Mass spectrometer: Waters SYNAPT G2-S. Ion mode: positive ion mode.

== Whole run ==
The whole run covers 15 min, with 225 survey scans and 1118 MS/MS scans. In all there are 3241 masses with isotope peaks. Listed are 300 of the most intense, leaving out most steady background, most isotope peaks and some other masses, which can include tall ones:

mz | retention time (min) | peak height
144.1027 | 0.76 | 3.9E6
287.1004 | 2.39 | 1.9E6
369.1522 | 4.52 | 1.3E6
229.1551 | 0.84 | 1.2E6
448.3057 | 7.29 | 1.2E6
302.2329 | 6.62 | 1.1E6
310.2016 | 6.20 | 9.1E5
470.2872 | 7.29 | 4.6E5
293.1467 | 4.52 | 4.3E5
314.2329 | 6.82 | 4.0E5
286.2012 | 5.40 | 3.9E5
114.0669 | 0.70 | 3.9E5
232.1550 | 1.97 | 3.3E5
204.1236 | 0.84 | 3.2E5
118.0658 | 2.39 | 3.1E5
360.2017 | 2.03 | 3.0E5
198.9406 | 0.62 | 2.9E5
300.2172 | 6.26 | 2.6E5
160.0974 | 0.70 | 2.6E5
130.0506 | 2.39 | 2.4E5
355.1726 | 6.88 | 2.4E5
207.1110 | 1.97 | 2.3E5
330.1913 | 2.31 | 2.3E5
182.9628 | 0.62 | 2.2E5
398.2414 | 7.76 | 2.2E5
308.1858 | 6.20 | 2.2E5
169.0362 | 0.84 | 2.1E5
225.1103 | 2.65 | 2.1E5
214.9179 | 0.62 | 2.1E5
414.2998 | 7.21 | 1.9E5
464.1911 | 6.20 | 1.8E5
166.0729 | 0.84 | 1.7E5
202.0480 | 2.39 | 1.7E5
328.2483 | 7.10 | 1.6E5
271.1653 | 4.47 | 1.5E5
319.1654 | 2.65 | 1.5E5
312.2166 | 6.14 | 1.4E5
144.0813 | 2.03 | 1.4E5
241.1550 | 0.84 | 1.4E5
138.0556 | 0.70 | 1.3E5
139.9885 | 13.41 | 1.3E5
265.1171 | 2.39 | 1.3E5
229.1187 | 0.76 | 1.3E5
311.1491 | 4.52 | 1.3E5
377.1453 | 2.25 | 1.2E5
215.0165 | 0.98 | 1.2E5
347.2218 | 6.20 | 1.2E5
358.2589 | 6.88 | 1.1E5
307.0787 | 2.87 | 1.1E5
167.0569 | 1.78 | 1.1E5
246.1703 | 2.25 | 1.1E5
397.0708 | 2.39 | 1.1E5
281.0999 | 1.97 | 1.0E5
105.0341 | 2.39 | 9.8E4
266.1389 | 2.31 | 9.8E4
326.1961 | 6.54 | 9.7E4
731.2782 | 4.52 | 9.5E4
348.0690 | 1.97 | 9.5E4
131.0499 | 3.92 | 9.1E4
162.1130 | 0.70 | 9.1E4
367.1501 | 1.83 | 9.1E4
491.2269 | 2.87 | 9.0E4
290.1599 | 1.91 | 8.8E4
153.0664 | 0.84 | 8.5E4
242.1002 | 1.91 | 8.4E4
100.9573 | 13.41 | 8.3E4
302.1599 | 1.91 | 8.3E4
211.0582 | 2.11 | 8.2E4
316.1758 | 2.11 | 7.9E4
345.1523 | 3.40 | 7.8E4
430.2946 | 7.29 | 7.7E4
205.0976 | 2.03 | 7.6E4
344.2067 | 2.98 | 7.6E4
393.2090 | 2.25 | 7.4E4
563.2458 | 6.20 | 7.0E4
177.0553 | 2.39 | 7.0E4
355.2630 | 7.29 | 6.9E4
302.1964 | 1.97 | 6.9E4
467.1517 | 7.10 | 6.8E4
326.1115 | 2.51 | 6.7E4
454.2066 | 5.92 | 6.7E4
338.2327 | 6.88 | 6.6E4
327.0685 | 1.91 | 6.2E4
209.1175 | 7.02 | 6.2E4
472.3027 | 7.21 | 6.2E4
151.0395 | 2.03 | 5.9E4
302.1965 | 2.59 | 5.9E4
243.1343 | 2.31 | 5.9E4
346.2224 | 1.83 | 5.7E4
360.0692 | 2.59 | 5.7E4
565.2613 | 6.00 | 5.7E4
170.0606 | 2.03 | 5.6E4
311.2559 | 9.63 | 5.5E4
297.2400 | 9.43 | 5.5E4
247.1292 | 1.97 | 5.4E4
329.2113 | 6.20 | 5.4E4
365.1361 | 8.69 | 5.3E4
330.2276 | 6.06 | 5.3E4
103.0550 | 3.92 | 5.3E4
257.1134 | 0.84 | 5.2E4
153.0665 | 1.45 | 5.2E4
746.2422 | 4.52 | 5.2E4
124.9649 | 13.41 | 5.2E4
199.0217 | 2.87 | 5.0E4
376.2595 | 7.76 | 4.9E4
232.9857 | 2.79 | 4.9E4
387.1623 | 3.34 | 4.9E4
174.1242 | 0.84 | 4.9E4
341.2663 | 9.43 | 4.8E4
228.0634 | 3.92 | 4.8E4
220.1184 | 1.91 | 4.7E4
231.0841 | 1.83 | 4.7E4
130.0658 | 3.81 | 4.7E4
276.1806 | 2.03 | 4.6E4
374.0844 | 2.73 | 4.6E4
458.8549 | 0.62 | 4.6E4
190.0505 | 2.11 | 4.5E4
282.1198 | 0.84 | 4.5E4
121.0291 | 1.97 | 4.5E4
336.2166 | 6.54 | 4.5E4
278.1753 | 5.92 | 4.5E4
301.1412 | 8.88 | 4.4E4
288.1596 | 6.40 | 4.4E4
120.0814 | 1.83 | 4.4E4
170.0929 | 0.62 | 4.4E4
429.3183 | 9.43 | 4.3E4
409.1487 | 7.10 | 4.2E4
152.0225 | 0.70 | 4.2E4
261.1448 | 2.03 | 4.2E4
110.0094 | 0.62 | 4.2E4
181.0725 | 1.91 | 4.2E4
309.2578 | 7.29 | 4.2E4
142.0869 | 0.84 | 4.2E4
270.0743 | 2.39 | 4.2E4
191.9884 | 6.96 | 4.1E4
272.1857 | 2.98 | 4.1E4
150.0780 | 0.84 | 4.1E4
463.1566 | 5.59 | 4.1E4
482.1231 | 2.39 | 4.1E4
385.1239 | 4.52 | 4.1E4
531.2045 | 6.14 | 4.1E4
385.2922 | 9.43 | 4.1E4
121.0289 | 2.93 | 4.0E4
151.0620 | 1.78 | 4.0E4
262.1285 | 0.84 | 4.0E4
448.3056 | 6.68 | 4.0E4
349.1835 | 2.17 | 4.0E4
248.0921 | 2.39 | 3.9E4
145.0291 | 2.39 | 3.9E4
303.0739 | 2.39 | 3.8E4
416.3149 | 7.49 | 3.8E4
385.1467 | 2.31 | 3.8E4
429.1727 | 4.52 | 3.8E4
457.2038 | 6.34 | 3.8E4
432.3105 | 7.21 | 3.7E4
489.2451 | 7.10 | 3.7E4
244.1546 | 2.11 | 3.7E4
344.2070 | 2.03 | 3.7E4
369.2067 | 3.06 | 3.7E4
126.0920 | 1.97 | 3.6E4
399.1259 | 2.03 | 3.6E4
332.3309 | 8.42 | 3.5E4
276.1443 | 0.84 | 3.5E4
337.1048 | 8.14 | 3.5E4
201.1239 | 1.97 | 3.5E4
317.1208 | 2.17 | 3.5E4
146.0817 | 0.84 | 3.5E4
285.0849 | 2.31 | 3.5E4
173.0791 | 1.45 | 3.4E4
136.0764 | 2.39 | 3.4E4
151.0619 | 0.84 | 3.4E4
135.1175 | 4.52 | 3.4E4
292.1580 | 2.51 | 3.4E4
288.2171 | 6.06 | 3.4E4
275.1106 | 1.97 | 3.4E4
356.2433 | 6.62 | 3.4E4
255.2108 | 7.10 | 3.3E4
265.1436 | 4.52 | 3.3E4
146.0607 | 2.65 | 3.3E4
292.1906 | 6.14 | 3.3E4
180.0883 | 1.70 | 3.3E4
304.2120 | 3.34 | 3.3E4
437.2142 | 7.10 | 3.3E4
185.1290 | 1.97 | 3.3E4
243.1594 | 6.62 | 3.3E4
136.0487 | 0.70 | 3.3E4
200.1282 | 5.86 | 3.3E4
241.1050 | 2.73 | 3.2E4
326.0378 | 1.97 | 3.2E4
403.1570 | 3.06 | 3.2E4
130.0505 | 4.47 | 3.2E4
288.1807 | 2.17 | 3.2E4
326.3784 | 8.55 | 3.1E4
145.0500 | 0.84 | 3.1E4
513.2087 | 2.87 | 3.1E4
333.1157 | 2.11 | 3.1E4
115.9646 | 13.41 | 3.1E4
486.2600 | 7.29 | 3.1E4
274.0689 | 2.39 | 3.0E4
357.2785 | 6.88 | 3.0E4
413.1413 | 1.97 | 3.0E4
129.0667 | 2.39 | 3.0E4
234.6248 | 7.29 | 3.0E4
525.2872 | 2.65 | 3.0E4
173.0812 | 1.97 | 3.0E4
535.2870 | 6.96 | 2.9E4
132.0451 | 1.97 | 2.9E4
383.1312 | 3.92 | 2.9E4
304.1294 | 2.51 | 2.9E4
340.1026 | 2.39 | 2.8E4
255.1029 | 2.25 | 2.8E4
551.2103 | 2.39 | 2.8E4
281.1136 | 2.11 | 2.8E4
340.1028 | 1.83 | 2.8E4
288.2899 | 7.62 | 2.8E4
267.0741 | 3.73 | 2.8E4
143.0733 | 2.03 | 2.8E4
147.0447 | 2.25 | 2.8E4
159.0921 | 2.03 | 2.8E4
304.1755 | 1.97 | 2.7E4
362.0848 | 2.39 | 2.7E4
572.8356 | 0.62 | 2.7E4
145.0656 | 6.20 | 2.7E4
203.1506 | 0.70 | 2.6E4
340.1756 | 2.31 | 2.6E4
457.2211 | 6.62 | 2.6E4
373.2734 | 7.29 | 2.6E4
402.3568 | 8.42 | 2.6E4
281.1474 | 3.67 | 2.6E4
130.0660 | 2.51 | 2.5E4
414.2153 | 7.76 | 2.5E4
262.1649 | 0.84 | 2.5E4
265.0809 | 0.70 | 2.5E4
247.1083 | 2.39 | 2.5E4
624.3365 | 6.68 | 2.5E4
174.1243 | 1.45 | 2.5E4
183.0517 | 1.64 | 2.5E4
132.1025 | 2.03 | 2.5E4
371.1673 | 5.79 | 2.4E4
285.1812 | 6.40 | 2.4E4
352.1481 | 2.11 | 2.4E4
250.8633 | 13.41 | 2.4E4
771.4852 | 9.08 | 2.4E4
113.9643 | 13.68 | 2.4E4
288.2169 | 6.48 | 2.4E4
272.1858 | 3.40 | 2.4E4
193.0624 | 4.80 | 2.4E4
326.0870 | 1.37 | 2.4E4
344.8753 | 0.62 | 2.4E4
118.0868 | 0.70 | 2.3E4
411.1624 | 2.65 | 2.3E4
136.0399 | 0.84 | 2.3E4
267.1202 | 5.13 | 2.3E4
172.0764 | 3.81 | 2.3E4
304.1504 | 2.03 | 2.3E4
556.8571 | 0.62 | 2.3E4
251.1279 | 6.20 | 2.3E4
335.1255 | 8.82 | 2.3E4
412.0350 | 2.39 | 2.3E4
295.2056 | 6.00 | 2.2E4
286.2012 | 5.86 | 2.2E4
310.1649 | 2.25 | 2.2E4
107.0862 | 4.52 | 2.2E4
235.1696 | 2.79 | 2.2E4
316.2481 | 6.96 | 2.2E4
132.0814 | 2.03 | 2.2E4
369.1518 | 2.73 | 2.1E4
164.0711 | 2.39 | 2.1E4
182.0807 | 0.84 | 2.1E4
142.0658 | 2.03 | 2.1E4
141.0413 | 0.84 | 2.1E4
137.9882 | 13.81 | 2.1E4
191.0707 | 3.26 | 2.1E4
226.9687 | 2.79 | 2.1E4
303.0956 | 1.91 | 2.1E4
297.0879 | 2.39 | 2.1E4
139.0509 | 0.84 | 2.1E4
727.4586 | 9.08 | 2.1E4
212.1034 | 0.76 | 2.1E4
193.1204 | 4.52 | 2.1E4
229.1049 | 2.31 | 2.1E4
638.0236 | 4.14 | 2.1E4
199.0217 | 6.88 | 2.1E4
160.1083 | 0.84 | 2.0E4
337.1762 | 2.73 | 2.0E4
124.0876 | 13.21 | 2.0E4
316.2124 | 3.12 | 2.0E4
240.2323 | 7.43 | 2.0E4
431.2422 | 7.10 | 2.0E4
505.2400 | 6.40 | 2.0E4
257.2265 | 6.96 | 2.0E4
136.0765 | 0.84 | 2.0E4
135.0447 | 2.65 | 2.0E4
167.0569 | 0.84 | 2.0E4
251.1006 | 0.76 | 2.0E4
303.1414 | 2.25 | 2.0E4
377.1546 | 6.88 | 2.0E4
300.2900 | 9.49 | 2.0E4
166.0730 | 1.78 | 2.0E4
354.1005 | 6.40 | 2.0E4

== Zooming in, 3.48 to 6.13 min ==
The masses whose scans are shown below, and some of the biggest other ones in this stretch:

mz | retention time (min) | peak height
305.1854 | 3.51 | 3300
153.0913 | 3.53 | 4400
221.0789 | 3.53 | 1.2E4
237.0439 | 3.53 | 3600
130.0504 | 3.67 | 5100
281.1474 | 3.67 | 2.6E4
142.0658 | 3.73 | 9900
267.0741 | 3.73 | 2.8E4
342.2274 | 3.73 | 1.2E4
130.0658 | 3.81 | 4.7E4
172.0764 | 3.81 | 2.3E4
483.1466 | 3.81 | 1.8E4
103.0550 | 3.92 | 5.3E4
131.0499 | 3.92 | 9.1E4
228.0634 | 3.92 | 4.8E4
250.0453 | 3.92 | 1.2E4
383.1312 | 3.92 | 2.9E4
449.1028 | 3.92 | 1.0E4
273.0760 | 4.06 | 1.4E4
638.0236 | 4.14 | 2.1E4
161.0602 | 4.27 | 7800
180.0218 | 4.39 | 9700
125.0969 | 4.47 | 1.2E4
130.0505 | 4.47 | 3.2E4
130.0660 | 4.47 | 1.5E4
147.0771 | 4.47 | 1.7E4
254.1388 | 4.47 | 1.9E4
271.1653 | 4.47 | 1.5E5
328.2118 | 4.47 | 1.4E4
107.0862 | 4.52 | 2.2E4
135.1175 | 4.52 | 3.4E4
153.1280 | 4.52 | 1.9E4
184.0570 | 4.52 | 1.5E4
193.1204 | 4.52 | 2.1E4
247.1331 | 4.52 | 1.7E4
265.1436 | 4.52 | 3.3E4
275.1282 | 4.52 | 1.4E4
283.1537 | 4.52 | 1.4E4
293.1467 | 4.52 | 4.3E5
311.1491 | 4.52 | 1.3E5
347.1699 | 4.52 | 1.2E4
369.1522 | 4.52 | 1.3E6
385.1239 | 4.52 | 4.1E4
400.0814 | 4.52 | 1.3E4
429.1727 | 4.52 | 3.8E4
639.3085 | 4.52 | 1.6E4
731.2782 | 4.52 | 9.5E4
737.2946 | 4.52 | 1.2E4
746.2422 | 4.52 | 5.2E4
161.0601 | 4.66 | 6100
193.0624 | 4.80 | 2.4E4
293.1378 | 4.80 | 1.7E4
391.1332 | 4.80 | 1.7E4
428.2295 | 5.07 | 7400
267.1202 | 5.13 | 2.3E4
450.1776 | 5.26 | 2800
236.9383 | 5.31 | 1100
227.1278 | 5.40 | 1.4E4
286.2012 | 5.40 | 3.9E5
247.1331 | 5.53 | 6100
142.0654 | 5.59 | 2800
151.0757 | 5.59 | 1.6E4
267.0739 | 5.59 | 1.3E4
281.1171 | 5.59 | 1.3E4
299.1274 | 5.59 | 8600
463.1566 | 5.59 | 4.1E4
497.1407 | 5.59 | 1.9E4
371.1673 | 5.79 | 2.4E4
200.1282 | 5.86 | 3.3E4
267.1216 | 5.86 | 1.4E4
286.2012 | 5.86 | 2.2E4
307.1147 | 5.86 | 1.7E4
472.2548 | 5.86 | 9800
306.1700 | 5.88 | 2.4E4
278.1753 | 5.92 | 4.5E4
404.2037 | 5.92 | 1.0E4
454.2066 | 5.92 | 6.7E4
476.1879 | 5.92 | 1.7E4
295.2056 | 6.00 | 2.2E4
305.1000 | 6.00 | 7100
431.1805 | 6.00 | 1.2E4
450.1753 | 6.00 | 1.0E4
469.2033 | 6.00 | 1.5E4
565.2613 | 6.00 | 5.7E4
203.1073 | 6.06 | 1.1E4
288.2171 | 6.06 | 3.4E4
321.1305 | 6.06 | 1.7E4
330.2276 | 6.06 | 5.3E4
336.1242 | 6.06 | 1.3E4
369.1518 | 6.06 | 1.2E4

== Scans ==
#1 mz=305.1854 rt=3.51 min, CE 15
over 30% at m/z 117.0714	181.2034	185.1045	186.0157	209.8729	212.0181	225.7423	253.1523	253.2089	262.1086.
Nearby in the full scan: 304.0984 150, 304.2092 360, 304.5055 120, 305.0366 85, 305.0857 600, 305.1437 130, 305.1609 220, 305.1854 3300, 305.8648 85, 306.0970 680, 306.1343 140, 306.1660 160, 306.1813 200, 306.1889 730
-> Ion formula C17H25N2O3+; adduct and structure open. This scan alone may not settle the call. Some main peaks are unassigned, so the spectrum may be mixed.

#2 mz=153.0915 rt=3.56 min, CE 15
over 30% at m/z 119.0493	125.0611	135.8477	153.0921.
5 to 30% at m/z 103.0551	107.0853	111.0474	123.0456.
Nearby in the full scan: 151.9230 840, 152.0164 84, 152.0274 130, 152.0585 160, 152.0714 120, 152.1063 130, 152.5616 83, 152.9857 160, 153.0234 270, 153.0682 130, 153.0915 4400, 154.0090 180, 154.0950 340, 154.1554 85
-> Best ion formula, uncertain: C9H13O2+.
Structure candidates for C9H12O2 [M+H]+, most likely first:
ethyl 4-cyclopropylbut-3-ynoate, CCOC(=O)CC#CC1CC1, p=0.05
3-methoxy-2-prop-2-enylcyclopent-2-en-1-one, C=CCC1=C(OC)CCC1=O, p=0.04
3-(1-propylcyclopropyl)prop-2-ynoic acid, CCCC1(C#CC(=O)O)CC1, p=0.03
not listed, p=0.88
Peaks:
153.0921: precursor
125.0611: C7H9O2+
119.0493: C8H7O+
107.0853: C8H11+
103.0551: C8H7+

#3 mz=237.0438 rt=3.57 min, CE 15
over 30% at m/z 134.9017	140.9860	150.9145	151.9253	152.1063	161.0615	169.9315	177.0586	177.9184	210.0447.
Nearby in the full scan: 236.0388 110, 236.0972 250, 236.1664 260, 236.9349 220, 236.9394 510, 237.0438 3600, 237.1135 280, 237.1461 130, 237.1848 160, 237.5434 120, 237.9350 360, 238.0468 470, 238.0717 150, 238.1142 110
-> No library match. No confident formula.

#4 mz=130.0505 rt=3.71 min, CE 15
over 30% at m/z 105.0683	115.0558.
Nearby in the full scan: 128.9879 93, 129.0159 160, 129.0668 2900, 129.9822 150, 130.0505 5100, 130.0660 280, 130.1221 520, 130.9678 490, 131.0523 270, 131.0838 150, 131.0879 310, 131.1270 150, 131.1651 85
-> Best ion formula, uncertain: C5H8NO3+. This scan alone may not settle the call. Some main peaks are unassigned, so the spectrum may be mixed.

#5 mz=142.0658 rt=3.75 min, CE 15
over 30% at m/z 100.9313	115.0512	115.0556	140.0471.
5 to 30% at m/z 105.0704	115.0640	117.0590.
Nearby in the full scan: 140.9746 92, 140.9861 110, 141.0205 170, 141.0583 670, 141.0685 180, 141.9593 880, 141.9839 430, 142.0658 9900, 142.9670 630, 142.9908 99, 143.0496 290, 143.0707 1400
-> Ion formula C10H8N+; adduct and structure open. This scan alone may not settle the call. Some main peaks are unassigned, so the spectrum may be mixed.

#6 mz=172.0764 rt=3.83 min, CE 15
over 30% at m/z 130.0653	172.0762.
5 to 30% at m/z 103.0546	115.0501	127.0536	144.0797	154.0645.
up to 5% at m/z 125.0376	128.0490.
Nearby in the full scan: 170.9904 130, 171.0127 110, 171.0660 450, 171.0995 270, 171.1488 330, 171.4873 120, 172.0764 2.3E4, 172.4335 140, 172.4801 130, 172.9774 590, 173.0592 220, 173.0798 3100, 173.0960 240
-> Best ion formula, uncertain: C11H10NO+.
Peaks:
172.0762: precursor
154.0645: C11H8N+
144.0797: C10H10N+
130.0653: C9H8N+
128.0490: C9H6N+
127.0536: C10H7+
103.0546: C8H7+

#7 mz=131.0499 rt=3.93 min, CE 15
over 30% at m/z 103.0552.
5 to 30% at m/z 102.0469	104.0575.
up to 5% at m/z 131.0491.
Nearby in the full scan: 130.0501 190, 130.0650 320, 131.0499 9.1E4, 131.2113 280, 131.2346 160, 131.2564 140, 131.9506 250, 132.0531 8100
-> Ion formula C9H7O+; adduct and structure open.
Structure candidates for C9H8O2 [M+H-H2O]+, most likely first:
Cinnamic acid, O=C(O)C=Cc1ccccc1, p=0.20
not listed, p=0.80
Peaks:
131.0491: precursor
103.0552: C8H7+

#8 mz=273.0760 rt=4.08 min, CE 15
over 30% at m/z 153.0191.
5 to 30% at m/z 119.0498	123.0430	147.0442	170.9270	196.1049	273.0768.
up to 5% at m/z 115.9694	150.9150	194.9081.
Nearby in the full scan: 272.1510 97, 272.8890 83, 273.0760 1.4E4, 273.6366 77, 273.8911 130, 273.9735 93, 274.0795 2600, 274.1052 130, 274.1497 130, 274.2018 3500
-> Ion formula C15H13O5+; adduct and structure open.
Structure candidates for C15H12O5 [M+H]+, most likely first:
naringenin, O=C1CC(c2ccc(O)cc2)Oc2cc(O)cc(O)c21, p=0.06
Naringenin chalcone, O=C(C=Cc1ccc(O)cc1)c1c(O)cc(O)cc1O, p=0.05
not listed, p=0.89
Peaks:
273.0768: precursor
153.0191: C7H5O4+
147.0442: C9H7O2+
123.0430: C7H7O2+
119.0498: C8H7O+

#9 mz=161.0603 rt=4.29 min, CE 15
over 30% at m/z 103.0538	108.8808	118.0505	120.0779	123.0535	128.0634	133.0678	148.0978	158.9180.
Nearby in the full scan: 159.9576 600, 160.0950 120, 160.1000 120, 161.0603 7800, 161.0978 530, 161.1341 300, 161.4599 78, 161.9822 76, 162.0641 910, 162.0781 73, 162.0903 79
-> Ion formula C10H9O2+; adduct and structure open. This scan alone may not settle the call. Some main peaks are unassigned, so the spectrum may be mixed.

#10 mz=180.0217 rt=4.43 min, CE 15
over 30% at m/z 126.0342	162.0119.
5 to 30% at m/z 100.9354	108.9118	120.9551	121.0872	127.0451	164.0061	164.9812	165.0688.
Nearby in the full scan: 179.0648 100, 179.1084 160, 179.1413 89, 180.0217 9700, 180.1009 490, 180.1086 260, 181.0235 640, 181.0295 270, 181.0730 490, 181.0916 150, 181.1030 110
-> [M+H]+ of C9H6ClNO; best candidate, uncertain: 5-chloro-8-hydroxyquinoline, Oc1ccc(Cl)c2cccnc12. This scan alone may not settle the call.
Structure candidates for C9H6ClNO [M+H]+, most likely first:
5-chloro-8-hydroxyquinoline, Oc1ccc(Cl)c2cccnc12, p=0.53
4-chloro-2-oxidoisoquinolin-2-ium, [O-][n+]1cc(Cl)c2ccccc2c1, p=0.06
7-Chloroquinolin-4-ol, O=c1cc[nH]c2cc(Cl)ccc12, p=0.04
not listed, p=0.37
Peaks:
162.0119: C9H5ClN+

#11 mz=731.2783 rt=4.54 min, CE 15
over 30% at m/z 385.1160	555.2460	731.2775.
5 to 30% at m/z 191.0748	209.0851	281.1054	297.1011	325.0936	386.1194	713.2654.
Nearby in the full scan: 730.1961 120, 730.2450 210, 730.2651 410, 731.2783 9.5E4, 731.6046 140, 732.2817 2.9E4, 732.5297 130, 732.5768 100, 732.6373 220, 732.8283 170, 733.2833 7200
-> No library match. No confident formula. Losses from the precursor: H2O to 713.2654, C6H8O6 to 555.2460.

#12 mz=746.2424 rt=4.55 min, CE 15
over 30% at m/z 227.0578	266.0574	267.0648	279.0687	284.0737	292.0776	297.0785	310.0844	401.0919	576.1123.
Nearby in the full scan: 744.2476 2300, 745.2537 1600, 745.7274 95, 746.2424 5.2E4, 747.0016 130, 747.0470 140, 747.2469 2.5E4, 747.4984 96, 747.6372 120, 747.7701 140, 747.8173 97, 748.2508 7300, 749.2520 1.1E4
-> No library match. Formula candidates: C39H40NO14+, score 0.12.

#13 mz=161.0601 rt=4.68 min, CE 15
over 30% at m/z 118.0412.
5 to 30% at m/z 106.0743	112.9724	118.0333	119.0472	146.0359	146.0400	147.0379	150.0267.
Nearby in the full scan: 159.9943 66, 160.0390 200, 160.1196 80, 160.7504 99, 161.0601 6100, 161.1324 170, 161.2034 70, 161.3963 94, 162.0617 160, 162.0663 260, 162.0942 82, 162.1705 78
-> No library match. Formula candidates: C10H9O2+, score 0.68.

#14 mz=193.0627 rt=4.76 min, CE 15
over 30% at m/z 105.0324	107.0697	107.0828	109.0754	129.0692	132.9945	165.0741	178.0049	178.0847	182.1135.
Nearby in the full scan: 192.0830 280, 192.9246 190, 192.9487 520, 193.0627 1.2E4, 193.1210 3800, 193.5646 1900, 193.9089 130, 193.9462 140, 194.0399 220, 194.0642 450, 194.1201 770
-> Likely multiply charged ion. Another ion of the same compound would help confirm this.

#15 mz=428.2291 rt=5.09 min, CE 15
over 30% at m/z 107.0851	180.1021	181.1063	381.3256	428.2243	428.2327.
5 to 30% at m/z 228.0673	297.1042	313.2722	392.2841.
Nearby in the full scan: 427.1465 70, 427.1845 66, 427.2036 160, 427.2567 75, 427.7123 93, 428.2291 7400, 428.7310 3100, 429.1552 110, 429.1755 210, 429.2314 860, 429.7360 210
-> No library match. No confident formula.

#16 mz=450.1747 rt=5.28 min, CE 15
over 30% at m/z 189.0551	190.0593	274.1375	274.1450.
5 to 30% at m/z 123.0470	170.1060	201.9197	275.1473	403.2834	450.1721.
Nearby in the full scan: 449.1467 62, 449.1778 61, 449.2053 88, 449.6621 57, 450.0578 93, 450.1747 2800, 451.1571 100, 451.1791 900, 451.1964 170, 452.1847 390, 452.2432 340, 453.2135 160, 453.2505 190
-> Best ion formula, uncertain: C22H28NO9+. This scan alone may not settle the call.

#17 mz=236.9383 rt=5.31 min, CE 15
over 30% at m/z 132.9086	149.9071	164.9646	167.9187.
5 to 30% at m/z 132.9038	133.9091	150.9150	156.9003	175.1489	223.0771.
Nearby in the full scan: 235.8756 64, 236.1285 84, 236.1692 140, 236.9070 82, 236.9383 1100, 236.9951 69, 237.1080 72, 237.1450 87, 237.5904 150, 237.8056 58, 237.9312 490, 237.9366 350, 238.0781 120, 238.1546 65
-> Likely inorganic or metal-containing ion. This scan alone may not settle the call.

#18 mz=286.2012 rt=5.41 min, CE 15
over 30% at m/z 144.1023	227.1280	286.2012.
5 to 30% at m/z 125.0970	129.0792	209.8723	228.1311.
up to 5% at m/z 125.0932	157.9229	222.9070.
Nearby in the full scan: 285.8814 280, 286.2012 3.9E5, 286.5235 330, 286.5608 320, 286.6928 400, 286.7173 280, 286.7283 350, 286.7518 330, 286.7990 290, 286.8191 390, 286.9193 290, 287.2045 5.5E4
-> Ion formula C15H28NO4+; adduct and structure open. Likely class: Fatty Acyls.
Peaks:
286.2012: precursor
227.1280: C12H19O4+
144.1023: C7H14NO2+
125.0970: C8H13O+

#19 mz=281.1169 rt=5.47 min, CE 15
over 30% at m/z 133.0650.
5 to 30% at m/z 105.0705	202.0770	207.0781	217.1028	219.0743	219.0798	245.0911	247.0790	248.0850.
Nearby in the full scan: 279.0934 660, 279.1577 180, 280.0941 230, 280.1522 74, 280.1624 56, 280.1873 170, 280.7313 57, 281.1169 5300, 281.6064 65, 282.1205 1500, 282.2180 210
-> Ion formula C18H17O3+; adduct and structure open.
Peaks:
219.0798: C16H11O+
217.1028: C17H13+
133.0650: C9H9O+
105.0705: C8H9+

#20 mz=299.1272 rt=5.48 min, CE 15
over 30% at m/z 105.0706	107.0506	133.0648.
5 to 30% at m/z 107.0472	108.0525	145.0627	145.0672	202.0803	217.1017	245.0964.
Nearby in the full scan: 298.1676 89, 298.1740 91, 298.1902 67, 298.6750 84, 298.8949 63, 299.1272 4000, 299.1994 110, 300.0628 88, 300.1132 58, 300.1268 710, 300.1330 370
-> Ion formula C18H19O4+; adduct and structure open.
Structure candidates for C18H18O4 [M+H]+, most likely first:
Enterolactone, O=C1OCC(Cc2cccc(O)c2)C1Cc1cccc(O)c1, p=0.22
not listed, p=0.78
Peaks:
245.0964: C18H13O+
217.1017: C17H13+
133.0648: C9H9O+
107.0506: C7H7O+
105.0706: C8H9+

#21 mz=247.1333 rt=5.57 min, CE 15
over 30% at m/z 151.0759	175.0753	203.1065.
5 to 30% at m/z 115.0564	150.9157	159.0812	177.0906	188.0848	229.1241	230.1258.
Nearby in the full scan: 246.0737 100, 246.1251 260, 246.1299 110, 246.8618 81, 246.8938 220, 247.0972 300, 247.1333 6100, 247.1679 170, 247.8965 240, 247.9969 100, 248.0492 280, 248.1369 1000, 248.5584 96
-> Ion formula C15H19O3+; adduct and structure open.
Structure candidates for C15H20O4 [M+H-H2O]+, most likely first:
Gamma-CEHC, Cc1c(O)cc2c(c1C)OC(C)(CCC(=O)O)CC2, p=0.15
C=C1C(=O)OC2CC3(C)OC3CCC(C)=CC(O)C12, p=0.06
not listed, p=0.79
Peaks:
229.1241: C15H17O2+
203.1065: C13H15O2+
177.0906: C11H13O2+
175.0753: C11H11O2+
159.0812: C11H11O+
151.0759: C9H11O2+

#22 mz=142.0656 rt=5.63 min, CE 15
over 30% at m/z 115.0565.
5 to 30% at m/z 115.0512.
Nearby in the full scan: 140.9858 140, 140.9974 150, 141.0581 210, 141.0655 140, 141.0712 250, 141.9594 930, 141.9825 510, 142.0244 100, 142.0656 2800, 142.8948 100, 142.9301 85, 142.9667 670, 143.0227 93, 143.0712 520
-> Ion formula C10H8N+; adduct and structure open. This scan alone may not settle the call. Some main peaks are unassigned, so the spectrum may be mixed. The spectrum may be mixed.

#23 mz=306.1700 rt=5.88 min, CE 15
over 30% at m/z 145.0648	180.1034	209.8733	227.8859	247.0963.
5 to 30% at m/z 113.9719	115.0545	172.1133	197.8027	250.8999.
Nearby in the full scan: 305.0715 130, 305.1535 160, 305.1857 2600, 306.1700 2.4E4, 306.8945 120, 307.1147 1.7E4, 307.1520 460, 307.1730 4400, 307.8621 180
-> Best ion formula, uncertain: C17H24NO4+. Some main peaks are unassigned, so the spectrum may be mixed.

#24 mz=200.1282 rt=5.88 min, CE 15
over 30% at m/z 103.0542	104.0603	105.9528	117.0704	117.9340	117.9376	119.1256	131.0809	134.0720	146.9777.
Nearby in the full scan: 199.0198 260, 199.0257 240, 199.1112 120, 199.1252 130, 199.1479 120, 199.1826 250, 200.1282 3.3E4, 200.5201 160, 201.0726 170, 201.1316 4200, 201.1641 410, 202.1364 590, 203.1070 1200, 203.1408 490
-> Best ion formula, uncertain: C10H18NO3+. Some main peaks are unassigned, so the spectrum may be mixed.

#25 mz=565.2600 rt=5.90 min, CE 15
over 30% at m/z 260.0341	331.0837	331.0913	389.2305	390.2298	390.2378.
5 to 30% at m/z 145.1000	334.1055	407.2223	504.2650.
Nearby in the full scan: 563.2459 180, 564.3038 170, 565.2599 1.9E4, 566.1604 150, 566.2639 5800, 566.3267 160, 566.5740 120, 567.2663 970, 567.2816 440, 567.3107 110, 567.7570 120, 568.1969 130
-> Ion formula C27H42NaO11+; adduct and structure open. This scan alone may not settle the call.

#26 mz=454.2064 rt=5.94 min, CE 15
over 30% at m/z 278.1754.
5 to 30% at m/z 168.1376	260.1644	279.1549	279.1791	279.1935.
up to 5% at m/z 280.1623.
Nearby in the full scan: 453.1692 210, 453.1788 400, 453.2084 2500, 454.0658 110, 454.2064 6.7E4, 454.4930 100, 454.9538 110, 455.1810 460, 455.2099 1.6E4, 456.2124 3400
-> Likely formula C22H31NO9 ([M+H]+, ion C22H32NO9+). Likely class: Organooxygen compounds.
Structure candidates for C22H31NO9 [M+H]+, most likely first:
O=C(O)C1OC(Oc2cc(CCCCC(=O)N3CCCCC3)ccc2O)C(O)C(O)C1O (in silico), p=0.08
O=C(O)C1OC(Oc2ccc(CCCCC(=O)N3CCCCC3)cc2O)C(O)C(O)C1O (in silico), p=0.08
not listed, p=0.84
Peaks:
279.1935: C17H27O3+
278.1754: C16H24NO3+
260.1644: C16H22NO2+
168.1376: C10H18NO+

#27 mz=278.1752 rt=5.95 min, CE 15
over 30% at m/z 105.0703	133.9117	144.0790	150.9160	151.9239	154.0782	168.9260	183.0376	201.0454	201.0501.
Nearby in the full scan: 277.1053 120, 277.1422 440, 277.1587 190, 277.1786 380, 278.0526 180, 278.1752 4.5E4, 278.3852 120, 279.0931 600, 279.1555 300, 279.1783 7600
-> Comes out with scan 26, which has this ion among its fragments, so it may be a piece formed before the scan. From this scan alone: Best ion formula, uncertain: C16H24NO3+. Some main peaks are unassigned, so the spectrum may be mixed.

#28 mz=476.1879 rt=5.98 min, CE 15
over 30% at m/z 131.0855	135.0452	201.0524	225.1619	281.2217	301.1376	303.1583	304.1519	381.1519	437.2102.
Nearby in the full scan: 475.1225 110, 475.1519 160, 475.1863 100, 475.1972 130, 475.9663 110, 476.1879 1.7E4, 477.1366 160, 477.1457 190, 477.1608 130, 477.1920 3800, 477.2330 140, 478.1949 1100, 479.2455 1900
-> Elutes with scan 26, and together they fit one molecule, C22H31NO9, as [M+H]+ there and [M+Na]+ here. So this ion is probably C22H31NNaO9+.
Peaks:
201.0524: C10H10NaO3+
135.0452: C8H7O2+
131.0855: C10H11+

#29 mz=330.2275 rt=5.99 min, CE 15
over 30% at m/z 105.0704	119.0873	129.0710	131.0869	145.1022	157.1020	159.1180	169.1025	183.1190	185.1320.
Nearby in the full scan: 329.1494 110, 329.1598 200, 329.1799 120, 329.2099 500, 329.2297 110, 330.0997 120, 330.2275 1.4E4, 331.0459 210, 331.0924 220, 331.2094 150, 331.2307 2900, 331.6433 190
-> Best ion formula, uncertain: C17H32NO5+. Another ion of the same compound would help confirm this.
Peaks:
185.1320: C14H17+
169.1025: C13H13+
159.1180: C12H15+
157.1020: C12H13+
145.1022: C11H13+
131.0869: C10H11+
129.0710: C10H9+
105.0704: C8H9+

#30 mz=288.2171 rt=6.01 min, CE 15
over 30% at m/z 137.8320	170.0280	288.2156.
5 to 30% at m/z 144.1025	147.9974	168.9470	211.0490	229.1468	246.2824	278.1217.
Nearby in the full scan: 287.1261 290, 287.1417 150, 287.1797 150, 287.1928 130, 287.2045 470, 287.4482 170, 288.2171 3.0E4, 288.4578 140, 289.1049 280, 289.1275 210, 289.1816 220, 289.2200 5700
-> Best ion formula, uncertain: C15H30NO4+. This scan alone may not settle the call. Some main peaks are unassigned, so the spectrum may be mixed.

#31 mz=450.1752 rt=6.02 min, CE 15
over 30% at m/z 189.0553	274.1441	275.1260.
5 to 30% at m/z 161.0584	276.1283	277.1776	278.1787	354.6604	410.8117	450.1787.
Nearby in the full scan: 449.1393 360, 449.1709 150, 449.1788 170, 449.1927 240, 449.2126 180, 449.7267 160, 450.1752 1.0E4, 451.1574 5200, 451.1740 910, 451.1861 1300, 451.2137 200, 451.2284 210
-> Best ion formula, uncertain: C22H28NO9+.
Peaks:
450.1787: precursor
277.1776: C17H25O3+
275.1260: C16H19O4+
274.1441: C16H20NO3+
189.0553: C11H9O3+

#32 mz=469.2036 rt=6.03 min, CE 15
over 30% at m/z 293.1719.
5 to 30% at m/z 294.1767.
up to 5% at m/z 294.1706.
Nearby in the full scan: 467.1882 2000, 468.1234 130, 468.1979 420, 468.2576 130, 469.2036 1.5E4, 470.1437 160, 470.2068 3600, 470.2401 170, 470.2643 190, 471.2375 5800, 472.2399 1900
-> Best ion formula, uncertain: C21H34NaO10+.
Peaks:
293.1719: C15H26NaO4+

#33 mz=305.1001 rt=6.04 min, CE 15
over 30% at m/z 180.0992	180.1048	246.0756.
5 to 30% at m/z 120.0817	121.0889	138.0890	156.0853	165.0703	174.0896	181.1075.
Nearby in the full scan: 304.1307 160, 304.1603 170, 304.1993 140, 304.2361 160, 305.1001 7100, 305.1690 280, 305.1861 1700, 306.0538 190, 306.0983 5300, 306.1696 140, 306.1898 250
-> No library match. No confident formula. By mass alone: 120.0817 C8H10N+.

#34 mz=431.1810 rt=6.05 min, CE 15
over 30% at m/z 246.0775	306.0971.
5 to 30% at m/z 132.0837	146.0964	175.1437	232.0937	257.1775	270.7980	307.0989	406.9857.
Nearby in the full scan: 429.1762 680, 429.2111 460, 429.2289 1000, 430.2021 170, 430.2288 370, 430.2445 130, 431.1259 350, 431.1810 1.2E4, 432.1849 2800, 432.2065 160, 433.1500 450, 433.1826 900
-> Best ion formula, uncertain: C22H27N2O7+. This scan alone may not settle the call.
Peaks:
306.0971: C15H16NO6+
246.0775: C13H12NO4+
175.1437: C8H19N2O2+
146.0964: C10H12N+

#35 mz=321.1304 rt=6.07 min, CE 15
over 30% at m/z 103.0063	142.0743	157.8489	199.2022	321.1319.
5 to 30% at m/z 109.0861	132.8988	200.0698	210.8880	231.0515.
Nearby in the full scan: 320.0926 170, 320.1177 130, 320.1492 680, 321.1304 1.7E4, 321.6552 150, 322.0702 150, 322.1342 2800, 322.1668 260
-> Best ion formula, uncertain: C15H22NaO6+. Another ion of the same compound would help confirm this. Some main peaks are unassigned, so the spectrum may be mixed.

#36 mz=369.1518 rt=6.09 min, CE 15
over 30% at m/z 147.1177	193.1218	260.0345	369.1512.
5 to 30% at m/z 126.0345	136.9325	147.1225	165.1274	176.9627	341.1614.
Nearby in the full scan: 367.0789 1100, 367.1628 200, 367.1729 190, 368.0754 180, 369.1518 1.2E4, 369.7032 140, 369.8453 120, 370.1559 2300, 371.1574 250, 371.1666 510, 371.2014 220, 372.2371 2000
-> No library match. No confident formula. Losses from the precursor: C6H8O6 to 193.1218. By mass alone: 147.1177 C11H15+.

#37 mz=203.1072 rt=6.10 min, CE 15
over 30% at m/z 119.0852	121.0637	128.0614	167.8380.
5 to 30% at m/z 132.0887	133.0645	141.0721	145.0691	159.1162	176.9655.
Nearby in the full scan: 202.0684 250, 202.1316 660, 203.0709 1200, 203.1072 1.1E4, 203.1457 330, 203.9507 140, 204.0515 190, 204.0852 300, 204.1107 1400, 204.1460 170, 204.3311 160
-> Best ion formula, uncertain: C13H15O2+. Some main peaks are unassigned, so the spectrum may be mixed.

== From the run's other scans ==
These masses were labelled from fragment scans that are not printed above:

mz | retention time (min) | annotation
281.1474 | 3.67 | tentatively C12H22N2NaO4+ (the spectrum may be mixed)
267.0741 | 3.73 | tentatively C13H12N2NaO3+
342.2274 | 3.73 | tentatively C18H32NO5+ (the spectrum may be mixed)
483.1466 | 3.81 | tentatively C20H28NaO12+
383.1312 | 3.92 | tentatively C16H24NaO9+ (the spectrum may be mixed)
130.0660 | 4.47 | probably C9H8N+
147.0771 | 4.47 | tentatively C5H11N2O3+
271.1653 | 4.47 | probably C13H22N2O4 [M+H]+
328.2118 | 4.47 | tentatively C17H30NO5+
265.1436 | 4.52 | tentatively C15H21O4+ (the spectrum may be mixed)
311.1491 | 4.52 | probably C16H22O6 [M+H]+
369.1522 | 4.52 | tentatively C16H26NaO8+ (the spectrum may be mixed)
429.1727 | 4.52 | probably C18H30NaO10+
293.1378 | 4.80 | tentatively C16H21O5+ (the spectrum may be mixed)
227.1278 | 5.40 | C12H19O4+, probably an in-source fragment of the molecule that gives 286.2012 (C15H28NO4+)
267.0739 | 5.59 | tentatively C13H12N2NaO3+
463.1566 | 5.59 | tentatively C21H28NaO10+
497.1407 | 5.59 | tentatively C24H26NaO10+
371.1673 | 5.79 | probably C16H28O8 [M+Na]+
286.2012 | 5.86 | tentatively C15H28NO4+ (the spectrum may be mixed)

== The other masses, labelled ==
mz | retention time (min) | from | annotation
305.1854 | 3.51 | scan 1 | probably C17H25N2O3+ (the spectrum may be mixed)
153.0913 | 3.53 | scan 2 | tentatively C9H13O2+
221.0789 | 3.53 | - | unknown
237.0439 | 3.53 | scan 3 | unknown
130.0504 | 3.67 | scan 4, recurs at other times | tentatively C5H8NO3+ (the spectrum may be mixed) (perhaps background, or a peak's tail)
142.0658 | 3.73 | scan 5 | probably C10H8N+ (the spectrum may be mixed)
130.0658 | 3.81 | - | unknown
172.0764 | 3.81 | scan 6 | tentatively C11H10NO+
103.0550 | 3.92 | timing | probably an in-source fragment of the molecule that gives 131.0499 (C9H7O+)
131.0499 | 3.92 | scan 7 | C9H7O+
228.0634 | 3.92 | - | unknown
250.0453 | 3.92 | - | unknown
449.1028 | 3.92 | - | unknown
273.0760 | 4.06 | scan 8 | C15H13O5+
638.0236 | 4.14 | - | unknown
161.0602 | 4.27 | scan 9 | probably C10H9O2+ (the spectrum may be mixed)
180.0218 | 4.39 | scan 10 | tentatively 5-chloro-8-hydroxyquinoline, C9H6ClNO [M+H]+
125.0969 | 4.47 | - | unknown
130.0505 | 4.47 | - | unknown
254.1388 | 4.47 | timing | probably [M+H-NH3]+ of the molecule that gives 271.1653 (C13H22N2O4)
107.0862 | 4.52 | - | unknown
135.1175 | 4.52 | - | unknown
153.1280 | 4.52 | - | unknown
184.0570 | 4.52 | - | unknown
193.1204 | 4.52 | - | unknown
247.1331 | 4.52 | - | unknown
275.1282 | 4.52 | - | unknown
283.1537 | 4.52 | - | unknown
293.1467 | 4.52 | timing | probably [M+Na]+ of the molecule that gives 271.1653 (C13H22N2O4)
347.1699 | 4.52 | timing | probably [M+H]+ of the molecule that gives 369.1522 (tentatively C16H26O8)
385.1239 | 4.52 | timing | probably [M+K]+ of the molecule that gives 369.1522 (tentatively C16H26O8)
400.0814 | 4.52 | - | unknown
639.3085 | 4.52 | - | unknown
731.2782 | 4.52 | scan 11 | unknown
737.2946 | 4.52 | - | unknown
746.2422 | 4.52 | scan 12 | unknown
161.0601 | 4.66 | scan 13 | unknown
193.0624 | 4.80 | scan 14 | probably a multiply charged ion
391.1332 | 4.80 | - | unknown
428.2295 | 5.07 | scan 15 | unknown
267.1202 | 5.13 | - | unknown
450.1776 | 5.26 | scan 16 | tentatively C22H28NO9+
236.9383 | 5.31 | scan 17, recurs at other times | probably an inorganic or metal-containing ion (perhaps background, or a peak's tail)
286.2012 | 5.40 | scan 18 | C15H28NO4+
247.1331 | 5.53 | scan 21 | C15H19O3+
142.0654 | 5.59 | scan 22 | probably C10H8N+ (the spectrum may be mixed)
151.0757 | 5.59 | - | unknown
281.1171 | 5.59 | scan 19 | C18H17O3+
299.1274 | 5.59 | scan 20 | C18H19O4+
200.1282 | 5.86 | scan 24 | tentatively C10H18NO3+ (the spectrum may be mixed)
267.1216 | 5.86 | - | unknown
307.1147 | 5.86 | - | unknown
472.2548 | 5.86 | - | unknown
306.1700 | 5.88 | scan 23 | tentatively C17H24NO4+ (the spectrum may be mixed)
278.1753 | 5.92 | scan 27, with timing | C16H24NO3+, probably an in-source fragment of the molecule that gives 454.2066 (C22H31NO9)
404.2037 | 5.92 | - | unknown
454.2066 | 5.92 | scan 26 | probably C22H31NO9 [M+H]+
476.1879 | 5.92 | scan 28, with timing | probably [M+Na]+ of the molecule that gives 454.2066 (C22H31NO9)
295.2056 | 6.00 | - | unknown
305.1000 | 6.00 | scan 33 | unknown
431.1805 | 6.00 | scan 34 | tentatively C22H27N2O7+
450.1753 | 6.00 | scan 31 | tentatively C22H28NO9+
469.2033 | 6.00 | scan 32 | tentatively C21H34NaO10+
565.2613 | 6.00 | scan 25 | probably C27H42NaO11+
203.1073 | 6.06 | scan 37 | tentatively C13H15O2+ (the spectrum may be mixed)
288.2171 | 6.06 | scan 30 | tentatively C15H30NO4+ (the spectrum may be mixed)
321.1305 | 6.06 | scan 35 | tentatively C15H22NaO6+ (the spectrum may be mixed)
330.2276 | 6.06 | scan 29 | tentatively C17H32NO5+
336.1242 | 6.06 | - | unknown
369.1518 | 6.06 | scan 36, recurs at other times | unknown (perhaps background, or a peak's tail)

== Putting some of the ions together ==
- At 4.47 min, 3 masses probably come from one molecule, C13H22N2O4: 271.1653 [M+H]+, 293.1467 [M+Na]+ and 254.1388 [M+H-NH3]+.
- At 4.52 min, 3 masses probably come from one molecule, C16H26O8: 369.1522 [M+Na]+, 347.1699 [M+H]+ and 385.1239 [M+K]+.
- At 5.92 min, 3 masses probably come from one molecule, C22H31NO9: 454.2066 [M+H]+, 476.1879 [M+Na]+ and 278.1753 fragment.